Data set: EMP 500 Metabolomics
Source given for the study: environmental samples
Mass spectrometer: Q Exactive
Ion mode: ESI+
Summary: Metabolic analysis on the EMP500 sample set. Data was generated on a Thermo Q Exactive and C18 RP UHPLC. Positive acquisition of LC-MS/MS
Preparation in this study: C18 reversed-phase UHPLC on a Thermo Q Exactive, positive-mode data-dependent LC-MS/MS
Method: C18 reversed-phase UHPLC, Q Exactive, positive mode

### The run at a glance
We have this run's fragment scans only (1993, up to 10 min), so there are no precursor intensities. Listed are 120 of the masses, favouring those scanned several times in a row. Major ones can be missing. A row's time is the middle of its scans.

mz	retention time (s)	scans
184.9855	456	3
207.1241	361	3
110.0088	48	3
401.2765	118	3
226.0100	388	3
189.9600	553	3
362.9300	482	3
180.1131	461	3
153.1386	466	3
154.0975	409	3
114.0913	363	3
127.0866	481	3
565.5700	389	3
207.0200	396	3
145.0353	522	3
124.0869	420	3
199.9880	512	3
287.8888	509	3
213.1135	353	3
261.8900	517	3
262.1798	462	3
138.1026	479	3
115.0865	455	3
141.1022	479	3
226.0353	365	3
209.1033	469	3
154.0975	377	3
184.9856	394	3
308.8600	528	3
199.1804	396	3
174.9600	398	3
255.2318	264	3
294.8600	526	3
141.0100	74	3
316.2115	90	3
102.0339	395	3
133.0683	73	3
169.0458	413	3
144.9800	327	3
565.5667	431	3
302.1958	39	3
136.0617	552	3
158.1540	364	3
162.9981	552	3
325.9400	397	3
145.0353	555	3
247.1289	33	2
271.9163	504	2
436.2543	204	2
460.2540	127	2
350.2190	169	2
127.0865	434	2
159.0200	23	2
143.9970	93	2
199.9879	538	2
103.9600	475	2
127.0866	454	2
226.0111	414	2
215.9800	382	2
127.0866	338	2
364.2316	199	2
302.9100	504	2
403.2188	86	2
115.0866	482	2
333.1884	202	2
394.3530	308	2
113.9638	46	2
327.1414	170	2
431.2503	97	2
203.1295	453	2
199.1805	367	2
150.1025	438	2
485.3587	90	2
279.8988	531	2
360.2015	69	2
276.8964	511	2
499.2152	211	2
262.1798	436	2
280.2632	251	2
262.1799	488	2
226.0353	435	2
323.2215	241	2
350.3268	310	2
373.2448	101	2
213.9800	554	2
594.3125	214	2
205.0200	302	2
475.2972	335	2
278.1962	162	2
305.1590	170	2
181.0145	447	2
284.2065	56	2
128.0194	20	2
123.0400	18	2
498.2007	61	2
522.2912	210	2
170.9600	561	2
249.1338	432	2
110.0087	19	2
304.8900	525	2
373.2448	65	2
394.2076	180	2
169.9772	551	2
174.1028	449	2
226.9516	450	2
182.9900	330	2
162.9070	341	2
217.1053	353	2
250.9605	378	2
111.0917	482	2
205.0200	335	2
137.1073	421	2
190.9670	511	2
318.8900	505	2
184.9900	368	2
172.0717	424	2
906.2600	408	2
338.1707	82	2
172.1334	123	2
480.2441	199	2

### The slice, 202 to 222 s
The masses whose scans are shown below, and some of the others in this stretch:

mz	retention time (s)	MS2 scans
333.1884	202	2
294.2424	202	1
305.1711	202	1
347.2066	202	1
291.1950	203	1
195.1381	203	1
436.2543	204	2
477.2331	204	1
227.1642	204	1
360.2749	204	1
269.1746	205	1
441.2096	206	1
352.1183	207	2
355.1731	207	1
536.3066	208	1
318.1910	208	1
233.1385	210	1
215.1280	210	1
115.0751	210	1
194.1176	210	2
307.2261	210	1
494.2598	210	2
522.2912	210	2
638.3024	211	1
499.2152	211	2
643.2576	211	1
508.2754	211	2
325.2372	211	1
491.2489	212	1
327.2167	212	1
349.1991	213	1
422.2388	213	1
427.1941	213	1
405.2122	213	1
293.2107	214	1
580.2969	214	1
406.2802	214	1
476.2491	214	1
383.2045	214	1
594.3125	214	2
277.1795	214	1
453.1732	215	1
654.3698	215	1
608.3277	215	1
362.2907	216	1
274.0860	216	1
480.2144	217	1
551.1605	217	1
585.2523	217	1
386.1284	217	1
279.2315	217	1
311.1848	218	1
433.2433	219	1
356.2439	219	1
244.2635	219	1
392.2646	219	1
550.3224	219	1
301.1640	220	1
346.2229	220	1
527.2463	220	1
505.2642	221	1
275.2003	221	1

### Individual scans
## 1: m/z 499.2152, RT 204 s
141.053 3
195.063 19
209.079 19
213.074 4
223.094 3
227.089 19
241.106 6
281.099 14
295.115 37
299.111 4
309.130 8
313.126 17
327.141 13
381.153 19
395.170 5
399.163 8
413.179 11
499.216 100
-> C22H36NaO11+; most likely C22H36O11 as [M+Na]+. No structure assigned. Confidence 0.97.
Assigned peaks: 141.053: C5H10NaO3+ | 195.063: C8H12NaO4+ | 209.079: C9H14NaO4+ | 213.074: C8H14NaO5+ | 223.094: C10H16NaO4+ | 227.089: C9H16NaO5+ | 241.106: C10H18NaO5+ | 281.099: C12H18NaO6+ | 295.115: C13H20NaO6+ | 299.111: C12H20NaO7+ | 309.130: C14H22NaO6+ | 313.126: C13H22NaO7+ | 327.141: C14H24NaO7+ | 399.163: C17H28NaO9+ | 413.179: C18H30NaO9+ | 499.216: C22H36NaO11+ (precursor)

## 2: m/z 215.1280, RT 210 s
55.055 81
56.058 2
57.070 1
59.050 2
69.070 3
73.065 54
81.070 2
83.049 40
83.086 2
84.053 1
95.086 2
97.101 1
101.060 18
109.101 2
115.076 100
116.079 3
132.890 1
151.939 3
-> Tentative composition C11H19O4+. Confidence 0.89.
Assigned peaks: 55.055: C4H7+ | 73.065: C4H9O+ | 83.049: C5H7O+ | 101.060: C5H9O2+ | 115.076: C6H11O2+

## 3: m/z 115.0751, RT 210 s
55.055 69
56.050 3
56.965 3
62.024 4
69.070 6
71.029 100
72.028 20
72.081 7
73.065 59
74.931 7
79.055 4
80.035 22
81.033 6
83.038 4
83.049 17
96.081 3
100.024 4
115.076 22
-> C6H11O2+; most likely C6H10O2 as [M+H]+. No structure assigned. Confidence 0.80.
Assigned peaks: 55.055: C4H7+ | 69.070: C5H9+ | 73.065: C4H9O+ | 81.033: C5H5O+ | 83.049: C5H7O+ | 115.076: C6H11O2+ (precursor)

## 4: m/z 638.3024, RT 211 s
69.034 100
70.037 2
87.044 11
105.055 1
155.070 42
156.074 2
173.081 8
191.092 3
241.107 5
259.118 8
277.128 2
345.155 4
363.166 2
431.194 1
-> [M+NH4]+ of C28H44O15, probably CC(O)CC(=O)OC(C)CC(=O)OC(C)CC(=O)OC(C)CC(=O)OC(C)CC(=O)OC(C)CC(=O)OC(C)CC(=O)O. Confidence 0.78.
Assigned peaks: 69.034: C4H5O+ | 87.044: C4H7O2+ | 155.070: C8H11O3+ | 173.081: C8H13O4+ | 241.107: C12H17O5+ | 259.118: C12H19O6+ | 345.155: C16H25O8+
Possible structures for C28H44O15 [M+NH4]+ (probability): 0.78 CC(O)CC(=O)OC(C)CC(=O)OC(C)CC(=O)OC(C)CC(=O)OC(C)CC(=O)OC(C)CC(=O)OC(C)CC(=O)O | 0.22 none of these

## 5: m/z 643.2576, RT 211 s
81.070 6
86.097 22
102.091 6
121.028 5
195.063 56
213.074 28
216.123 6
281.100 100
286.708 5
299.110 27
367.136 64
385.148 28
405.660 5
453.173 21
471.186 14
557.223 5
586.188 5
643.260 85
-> Elutes with scan 4, and the two masses fit one molecule, C28H44O15, as [M+NH4]+ there and [M+Na]+ here. Without that clue: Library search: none. No formula scored well. Low-mass fragments fit 86.097 C5H12N+, 81.070 C6H9+.

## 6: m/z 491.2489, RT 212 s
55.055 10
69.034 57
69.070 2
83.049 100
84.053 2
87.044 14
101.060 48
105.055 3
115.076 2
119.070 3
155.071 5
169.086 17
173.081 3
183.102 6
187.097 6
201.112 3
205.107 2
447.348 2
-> Composition C23H39O11+; not identified further. Confidence 0.97.
Assigned peaks: 55.055: C4H7+ | 69.034: C4H5O+ | 83.049: C5H7O+ | 87.044: C4H7O2+ | 101.060: C5H9O2+ | 155.071: C8H11O3+ | 169.086: C9H13O3+ | 183.102: C10H15O3+ | 187.097: C9H15O4+

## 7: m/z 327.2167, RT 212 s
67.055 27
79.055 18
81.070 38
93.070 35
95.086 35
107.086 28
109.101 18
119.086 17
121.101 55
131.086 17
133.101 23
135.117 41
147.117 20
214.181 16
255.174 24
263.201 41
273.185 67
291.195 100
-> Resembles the [M+H-H2O]+ spectrum of FA 18:2;O3 (m/z 311.2217); the precursor differs by +O. Ion formula C18H31O5+. Most simply an extra oxygen (hydroxylated or oxidized form), position undetermined. The scaffold is a hypothesis.
Assigned peaks: 67.055: C5H7+ | 79.055: C6H7+ | 81.070: C6H9+ | 93.070: C7H9+ | 95.086: C7H11+ | 107.086: C8H11+ | 109.101: C8H13+ | 119.086: C9H11+ | 121.101: C9H13+ | 131.086: C10H11+ | 133.101: C10H13+ | 135.117: C10H15+ | 147.117: C11H15+ | 255.174: C18H23O+ | 273.185: C18H25O2+ | 291.195: C18H27O3+

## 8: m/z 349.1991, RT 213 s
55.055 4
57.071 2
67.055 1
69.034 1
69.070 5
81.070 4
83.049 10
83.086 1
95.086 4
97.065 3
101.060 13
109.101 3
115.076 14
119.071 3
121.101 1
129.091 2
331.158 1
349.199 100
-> Tentative composition C20H29O5+. This scan alone may not settle the call. Confidence 0.84.
Assigned peaks: 55.055: C4H7+ | 57.071: C4H9+ | 67.055: C5H7+ | 69.034: C4H5O+ | 69.070: C5H9+ | 81.070: C6H9+ | 83.049: C5H7O+ | 83.086: C6H11+ | 95.086: C7H11+ | 97.065: C6H9O+ | 101.060: C5H9O2+ | 109.101: C8H13+ | 115.076: C6H11O2+ | 119.071: C5H11O3+ | 121.101: C9H13+ | 129.091: C7H13O2+ | 349.199: C20H29O5+ (precursor)

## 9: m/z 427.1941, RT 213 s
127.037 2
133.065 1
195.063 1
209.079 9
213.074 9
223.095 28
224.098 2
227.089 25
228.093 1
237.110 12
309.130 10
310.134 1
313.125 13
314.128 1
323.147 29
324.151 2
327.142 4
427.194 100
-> C19H32NaO9+; most likely C19H32O9 as [M+Na]+. No structure assigned. Confidence 0.97.
Assigned peaks: 127.037: C4H8NaO3+ | 133.065: C9H9O+ | 195.063: C8H12NaO4+ | 209.079: C9H14NaO4+ | 213.074: C8H14NaO5+ | 223.095: C10H16NaO4+ | 227.089: C9H16NaO5+ | 237.110: C11H18NaO4+ | 309.130: C14H22NaO6+ | 313.125: C13H22NaO7+ | 323.147: C15H24NaO6+ | 327.142: C14H24NaO7+ | 427.194: C19H32NaO9+ (precursor)

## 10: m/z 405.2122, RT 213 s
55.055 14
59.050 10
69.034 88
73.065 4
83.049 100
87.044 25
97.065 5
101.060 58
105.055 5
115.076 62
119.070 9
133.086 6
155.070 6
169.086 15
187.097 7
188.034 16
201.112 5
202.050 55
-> Appears at about the same time as scan 9, and the two masses fit one molecule, C19H32O9, as [M+Na]+ there and [M+H]+ here. The ion is then C19H33O9+.
Assigned peaks: 55.055: C4H7+ | 59.050: C3H7O+ | 69.034: C4H5O+ | 73.065: C4H9O+ | 83.049: C5H7O+ | 87.044: C4H7O2+ | 97.065: C6H9O+ | 101.060: C5H9O2+ | 105.055: C4H9O3+ | 115.076: C6H11O2+ | 119.070: C5H11O3+ | 133.086: C6H13O3+ | 155.070: C8H11O3+ | 169.086: C9H13O3+ | 187.097: C9H15O4+ | 201.112: C10H17O4+

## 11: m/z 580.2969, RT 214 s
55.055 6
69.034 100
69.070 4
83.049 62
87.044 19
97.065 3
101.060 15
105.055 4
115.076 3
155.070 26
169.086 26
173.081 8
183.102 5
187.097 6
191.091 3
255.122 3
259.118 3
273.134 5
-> C26H46NO13+; most likely C26H42O13 as [M+NH4]+. No structure assigned. Confidence 0.96.
Assigned peaks: 55.055: C4H7+ | 69.034: C4H5O+ | 69.070: C5H9+ | 83.049: C5H7O+ | 87.044: C4H7O2+ | 101.060: C5H9O2+ | 155.070: C8H11O3+ | 169.086: C9H13O3+ | 173.081: C8H13O4+ | 183.102: C10H15O3+ | 187.097: C9H15O4+ | 273.134: C13H21O6+

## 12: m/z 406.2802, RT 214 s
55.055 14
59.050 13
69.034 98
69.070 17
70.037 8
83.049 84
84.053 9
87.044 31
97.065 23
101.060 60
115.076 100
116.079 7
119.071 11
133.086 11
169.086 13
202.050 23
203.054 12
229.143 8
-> C20H40NO7+; most likely C20H36O7 as [M+NH4]+. No structure assigned. Confidence 0.92.
Assigned peaks: 55.055: C4H7+ | 59.050: C3H7O+ | 69.034: C4H5O+ | 69.070: C5H9+ | 83.049: C5H7O+ | 87.044: C4H7O2+ | 97.065: C6H9O+ | 101.060: C5H9O2+ | 115.076: C6H11O2+ | 119.071: C5H11O3+ | 133.086: C6H13O3+ | 169.086: C9H13O3+ | 229.143: C12H21O4+

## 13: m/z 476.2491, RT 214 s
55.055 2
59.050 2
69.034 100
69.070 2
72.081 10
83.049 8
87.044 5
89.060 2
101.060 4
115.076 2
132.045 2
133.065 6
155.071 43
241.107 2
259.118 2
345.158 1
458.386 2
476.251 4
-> C22H38NO10+; most likely C22H34O10 as [M+NH4]+. No structure assigned. Confidence 0.74.
Assigned peaks: 69.034: C4H5O+ | 83.049: C5H7O+ | 87.044: C4H7O2+ | 101.060: C5H9O2+ | 133.065: C9H9O+ | 155.071: C8H11O3+ | 476.251: C22H38NO10+ (precursor)

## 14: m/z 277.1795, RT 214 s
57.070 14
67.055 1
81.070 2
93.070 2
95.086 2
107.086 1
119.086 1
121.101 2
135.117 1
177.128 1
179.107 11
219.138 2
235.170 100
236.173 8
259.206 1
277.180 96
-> [M+H]+ of C17H24O3; a weak lead is (2,6-ditert-butyl-4-formylphenyl) acetate, CC(=O)Oc1c(C(C)(C)C)cc(C=O)cc1C(C)(C)C or something close to it. Confidence 0.50.
Assigned peaks: 57.070: C4H9+ | 179.107: C11H15O2+ | 235.170: C15H23O2+ | 277.180: C17H25O3+ (precursor)
Possible structures for C17H24O3 [M+H]+ (probability): 0.21 (2,6-ditert-butyl-4-formylphenyl) acetate, CC(=O)Oc1c(C(C)(C)C)cc(C=O)cc1C(C)(C)C | 0.05 (2,4-ditert-butyl-6-formylphenyl) acetate, CC(=O)Oc1c(C=O)cc(C(C)(C)C)cc1C(C)(C)C | 0.03 (3,6-ditert-butyl-2-formylphenyl) acetate, CC(=O)Oc1c(C(C)(C)C)ccc(C(C)(C)C)c1C=O | 0.03 CC(=O)OC=C1C=C(C(C)(C)C)C(=O)C(C(C)(C)C)=C1 | 0.68 none of these

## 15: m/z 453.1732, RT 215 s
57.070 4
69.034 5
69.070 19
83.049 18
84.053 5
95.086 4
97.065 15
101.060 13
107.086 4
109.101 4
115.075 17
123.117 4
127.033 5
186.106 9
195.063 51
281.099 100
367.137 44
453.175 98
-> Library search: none. No formula scored well. Low-mass fragments fit 83.049 C5H7O+, 69.070 C5H9+.

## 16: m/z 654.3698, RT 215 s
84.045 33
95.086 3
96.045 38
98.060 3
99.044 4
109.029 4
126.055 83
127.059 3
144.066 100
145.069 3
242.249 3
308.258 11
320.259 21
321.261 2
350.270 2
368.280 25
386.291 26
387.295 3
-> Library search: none. No formula scored well. Low-mass fragments fit 144.066 C6H10NO3+, 84.045 C4H6NO+.

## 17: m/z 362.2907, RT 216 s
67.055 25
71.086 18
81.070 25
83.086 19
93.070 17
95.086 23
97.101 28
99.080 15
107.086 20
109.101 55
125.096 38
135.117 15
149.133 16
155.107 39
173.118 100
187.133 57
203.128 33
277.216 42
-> C19H40NO5+; most likely C19H36O5 as [M+NH4]+. No structure assigned. Confidence 0.98.
Assigned peaks: 67.055: C5H7+ | 71.086: C5H11+ | 81.070: C6H9+ | 83.086: C6H11+ | 93.070: C7H9+ | 95.086: C7H11+ | 97.101: C7H13+ | 99.080: C6H11O+ | 107.086: C8H11+ | 109.101: C8H13+ | 125.096: C8H13O+ | 135.117: C10H15+ | 149.133: C11H17+ | 155.107: C9H15O2+ | 173.118: C9H17O3+ | 187.133: C10H19O3+ | 203.128: C10H19O4+ | 277.216: C18H29O2+

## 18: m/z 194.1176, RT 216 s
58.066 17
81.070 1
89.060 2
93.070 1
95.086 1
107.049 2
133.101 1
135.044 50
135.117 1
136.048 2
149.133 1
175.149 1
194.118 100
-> C11H16NO2+; most likely C11H16NO2 as [M]+. No structure assigned. Confidence 0.88.
Assigned peaks: 58.066: C3H8N+ | 135.044: C8H7O2+ | 194.118: C11H16NO2+ (precursor)
Possible structures for C11H16NO2 [M]+ (probability): 0.57 (4-carboxyphenyl)methyl-trimethylazanium, C[N+](C)(C)Cc1ccc(C(=O)O)cc1 | 0.06 (3-carboxyphenyl)methyl-trimethylazanium, C[N+](C)(C)Cc1cccc(C(=O)O)c1 | 0.37 none of these

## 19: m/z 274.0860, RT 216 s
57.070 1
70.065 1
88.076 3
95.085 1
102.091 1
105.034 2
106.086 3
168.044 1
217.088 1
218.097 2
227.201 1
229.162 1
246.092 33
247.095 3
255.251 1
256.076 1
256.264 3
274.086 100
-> C18H12NO2+; most likely C18H11NO2 as [M+H]+. No structure assigned. Confidence 0.87.
Assigned peaks: 105.034: C7H5O+ | 218.097: C16H12N+ | 246.092: C17H12NO+ | 256.076: C18H10NO+ | 274.086: C18H12NO2+ (precursor)
Possible structures for C18H11NO2 [M+H]+ (probability): 0.12 2-(1H-indol-3-yl)naphthalene-1,4-dione, O=C1C=C(c2c[nH]c3ccccc23)C(=O)c2ccccc21 | 0.06 1-phenyl-9H-carbazole-3,4-dione, O=C1C=C(c2ccccc2)c2[nH]c3ccccc3c2C1=O | 0.05 Quinoline Yellow SS, O=C1c2ccccc2C(=O)C1c1ccc2ccccc2n1 | 0.05 O=C1C=C(c2ccccc2)C(=O)c2c1[nH]c1ccccc21 (in silico) | 0.72 none of these

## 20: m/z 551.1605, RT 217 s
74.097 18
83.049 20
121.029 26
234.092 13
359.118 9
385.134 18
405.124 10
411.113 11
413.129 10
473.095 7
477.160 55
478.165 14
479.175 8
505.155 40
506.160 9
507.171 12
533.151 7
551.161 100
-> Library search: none. No formula scored well. Losses from the precursor: H2O to 533.151, CO2 to 507.171, CH2O2 to 505.155, C2H2O3 to 477.160. Low-mass fragments fit 83.049 C5H7O+, 74.097 C4H12N+.

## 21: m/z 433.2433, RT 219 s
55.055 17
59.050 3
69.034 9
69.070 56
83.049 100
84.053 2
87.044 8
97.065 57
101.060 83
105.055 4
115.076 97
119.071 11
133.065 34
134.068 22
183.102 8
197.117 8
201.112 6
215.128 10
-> C21H37O9+; most likely C21H36O9 as [M+H]+. No structure assigned. Confidence 0.84.
Assigned peaks: 55.055: C4H7+ | 69.034: C4H5O+ | 69.070: C5H9+ | 83.049: C5H7O+ | 87.044: C4H7O2+ | 97.065: C6H9O+ | 101.060: C5H9O2+ | 115.076: C6H11O2+ | 119.071: C5H11O3+ | 133.065: C9H9O+ | 183.102: C10H15O3+ | 197.117: C11H17O3+ | 201.112: C10H17O4+ | 215.128: C11H19O4+

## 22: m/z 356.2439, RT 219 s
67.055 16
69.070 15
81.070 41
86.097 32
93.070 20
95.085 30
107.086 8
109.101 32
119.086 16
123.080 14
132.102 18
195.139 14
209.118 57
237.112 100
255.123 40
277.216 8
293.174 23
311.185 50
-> Tentative composition C19H34NO5+. Confidence 0.89.
Assigned peaks: 67.055: C5H7+ | 69.070: C5H9+ | 81.070: C6H9+ | 93.070: C7H9+ | 95.085: C7H11+ | 107.086: C8H11+ | 109.101: C8H13+ | 119.086: C9H11+ | 123.080: C8H11O+ | 195.139: C12H19O2+ | 209.118: C12H17O3+ | 255.123: C13H19O5+ | 277.216: C18H29O2+ | 293.174: C17H25O4+ | 311.185: C17H27O5+

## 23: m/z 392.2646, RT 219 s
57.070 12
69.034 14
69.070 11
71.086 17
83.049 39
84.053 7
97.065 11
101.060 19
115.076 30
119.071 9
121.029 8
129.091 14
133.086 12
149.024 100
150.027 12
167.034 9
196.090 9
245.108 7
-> Tentative composition C19H38NO7+. Confidence 0.51.
Assigned peaks: 57.070: C4H9+ | 69.034: C4H5O+ | 69.070: C5H9+ | 71.086: C5H11+ | 83.049: C5H7O+ | 97.065: C6H9O+ | 101.060: C5H9O2+ | 115.076: C6H11O2+ | 119.071: C5H11O3+ | 121.029: C7H5O2+ | 129.091: C7H13O2+ | 133.086: C6H13O3+ | 149.024: C8H5O3+ | 167.034: C8H7O4+

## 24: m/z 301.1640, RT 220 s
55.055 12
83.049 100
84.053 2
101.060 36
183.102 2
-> Tentative composition C15H25O6+. Confidence 0.66.
Assigned peaks: 55.055: C4H7+ | 83.049: C5H7O+ | 101.060: C5H9O2+
Possible structures for C15H24O6 [M+H]+ (probability): 0.10 4,8,12-triethyl-1,5,9-trioxacyclododecane-2,6,10-trione, CCC1CC(=O)OC(CC)CC(=O)OC(CC)CC(=O)O1 | 0.04 1,7,13-trioxacyclooctadecane-2,8,14-trione, O=C1CCCCOC(=O)CCCCOC(=O)CCCCO1 | 0.86 none of these

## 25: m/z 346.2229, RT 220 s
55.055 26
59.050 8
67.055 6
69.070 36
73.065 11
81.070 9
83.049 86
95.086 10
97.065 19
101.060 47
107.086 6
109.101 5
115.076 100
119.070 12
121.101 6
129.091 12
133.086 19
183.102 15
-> C17H32NO6+; most likely C17H28O6 as [M+NH4]+. No structure assigned. Confidence 0.74.
Assigned peaks: 55.055: C4H7+ | 59.050: C3H7O+ | 67.055: C5H7+ | 69.070: C5H9+ | 73.065: C4H9O+ | 81.070: C6H9+ | 83.049: C5H7O+ | 95.086: C7H11+ | 97.065: C6H9O+ | 101.060: C5H9O2+ | 107.086: C8H11+ | 109.101: C8H13+ | 115.076: C6H11O2+ | 119.070: C5H11O3+ | 121.101: C9H13+ | 129.091: C7H13O2+ | 133.086: C6H13O3+ | 183.102: C10H15O3+
Possible structures for C17H28O6 [M+NH4]+ (probability): 0.13 6,7,14,15,22,23-hexaoxatrispiro[4.2.58.2.516.25]tricosane, C1CCC2(CC1)OOC1(CCCCC1)OOC1(CCCC1)OO2 | 0.87 none of these

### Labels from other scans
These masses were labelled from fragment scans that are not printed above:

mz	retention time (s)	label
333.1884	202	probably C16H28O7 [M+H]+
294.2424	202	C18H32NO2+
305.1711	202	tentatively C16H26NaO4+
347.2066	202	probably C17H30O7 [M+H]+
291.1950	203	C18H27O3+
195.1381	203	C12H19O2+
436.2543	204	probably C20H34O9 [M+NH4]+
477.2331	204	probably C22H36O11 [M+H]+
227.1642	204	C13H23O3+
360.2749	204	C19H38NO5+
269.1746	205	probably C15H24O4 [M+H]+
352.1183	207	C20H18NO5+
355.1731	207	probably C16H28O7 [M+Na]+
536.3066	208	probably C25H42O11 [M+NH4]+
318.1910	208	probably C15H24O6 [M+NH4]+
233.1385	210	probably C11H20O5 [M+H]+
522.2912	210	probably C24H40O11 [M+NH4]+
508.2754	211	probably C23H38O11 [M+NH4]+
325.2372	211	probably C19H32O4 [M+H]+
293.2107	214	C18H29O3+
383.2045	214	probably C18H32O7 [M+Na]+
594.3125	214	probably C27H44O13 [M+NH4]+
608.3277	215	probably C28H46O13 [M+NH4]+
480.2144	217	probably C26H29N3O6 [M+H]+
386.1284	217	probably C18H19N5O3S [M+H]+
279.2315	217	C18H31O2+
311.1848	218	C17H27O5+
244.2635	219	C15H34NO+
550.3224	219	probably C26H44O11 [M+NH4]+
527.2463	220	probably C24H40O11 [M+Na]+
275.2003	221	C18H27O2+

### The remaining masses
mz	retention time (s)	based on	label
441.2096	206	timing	probably [M+Na]+ of the molecule that gives 436.2543 (C20H34O9)
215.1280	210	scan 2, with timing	probably [M+H-H2O]+ of the molecule that gives 233.1385 (C11H20O5)
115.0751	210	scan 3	probably C6H10O2 [M+H]+
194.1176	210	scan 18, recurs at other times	probably C11H16NO2 [M]+ (perhaps background, or a peak's tail)
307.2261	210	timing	probably [M+H-H2O]+ of the molecule that gives 325.2372 (C19H32O4)
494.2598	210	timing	probably [M+NH4]+ of the molecule that gives 499.2152 (C22H36O11)
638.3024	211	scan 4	likely CC(O)CC(=O)OC(C)CC(=O)OC(C)CC(=O)OC(C)CC(=O)OC(C)CC(=O)OC(C)CC(=O)OC(C)CC(=O)O, C28H44O15 [M+NH4]+, usually a lab contaminant
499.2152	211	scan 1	probably C22H36O11 [M+Na]+
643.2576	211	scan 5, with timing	probably [M+Na]+ of the molecule that gives 638.3024 (C28H44O15), usually a lab contaminant
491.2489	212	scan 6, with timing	probably [M+H]+ of the molecule that gives 508.2754 (C23H38O11)
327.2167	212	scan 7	C18H31O5+
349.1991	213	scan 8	tentatively C20H29O5+
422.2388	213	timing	probably [M+NH4]+ of the molecule that gives 427.1941 (C19H32O9)
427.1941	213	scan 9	probably C19H32O9 [M+Na]+
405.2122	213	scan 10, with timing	probably [M+H]+ of the molecule that gives 427.1941 (C19H32O9)
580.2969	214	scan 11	probably C26H42O13 [M+NH4]+
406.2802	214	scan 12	probably C20H36O7 [M+NH4]+
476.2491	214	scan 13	probably C22H34O10 [M+NH4]+
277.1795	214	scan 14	tentatively (2,6-ditert-butyl-4-formylphenyl) acetate or an isomer, C17H24O3 [M+H]+, usually a lab contaminant
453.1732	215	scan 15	not assigned
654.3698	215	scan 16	not assigned
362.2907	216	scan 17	probably C19H36O5 [M+NH4]+
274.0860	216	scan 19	probably C18H11NO2 [M+H]+
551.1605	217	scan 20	not assigned
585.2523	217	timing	probably [M+Na]+ of the molecule that gives 580.2969 (C26H42O13)
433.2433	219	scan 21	probably C21H36O9 [M+H]+
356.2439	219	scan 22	tentatively C19H34NO5+
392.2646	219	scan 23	tentatively C19H38NO7+
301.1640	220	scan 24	tentatively C15H25O6+
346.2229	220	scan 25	probably C17H28O6 [M+NH4]+
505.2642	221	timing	probably [M+H]+ of the molecule that gives 527.2463 (C24H40O11)

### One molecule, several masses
- At 204 s, 2 masses probably come from one molecule, C20H34O9: 436.2543 [M+NH4]+ and 441.2096 [M+Na]+.
- At 210 s, 2 masses probably come from one molecule, C11H20O5: 233.1385 [M+H]+ and 215.1280 [M+H-H2O]+.
- At 211 s, 2 masses probably come from one molecule, likely CC(O)CC(=O)OC(C)CC(=O)OC(C)CC(=O)OC(C)CC(=O)OC(C)CC(=O)OC(C)CC(=O)OC(C)CC(=O)O (C28H44O15), usually a lab contaminant: 638.3024 [M+NH4]+ and 643.2576 [M+Na]+.
- At 211 s, 2 masses probably come from one molecule, C22H36O11: 499.2152 [M+Na]+ and 494.2598 [M+NH4]+.
- At 211 s, 2 masses probably come from one molecule, C23H38O11: 508.2754 [M+NH4]+ and 491.2489 [M+H]+.
- At 211 s, 2 masses probably come from one molecule, C19H32O4: 325.2372 [M+H]+ and 307.2261 [M+H-H2O]+.
- At 213 s, 3 masses probably come from one molecule, C19H32O9: 427.1941 [M+Na]+, 405.2122 [M+H]+ and 422.2388 [M+NH4]+.
- At 214 s, 2 masses probably come from one molecule, C26H42O13: 580.2969 [M+NH4]+ and 585.2523 [M+Na]+.
- At 220 s, 2 masses probably come from one molecule, C24H40O11: 527.2463 [M+Na]+ and 505.2642 [M+H]+.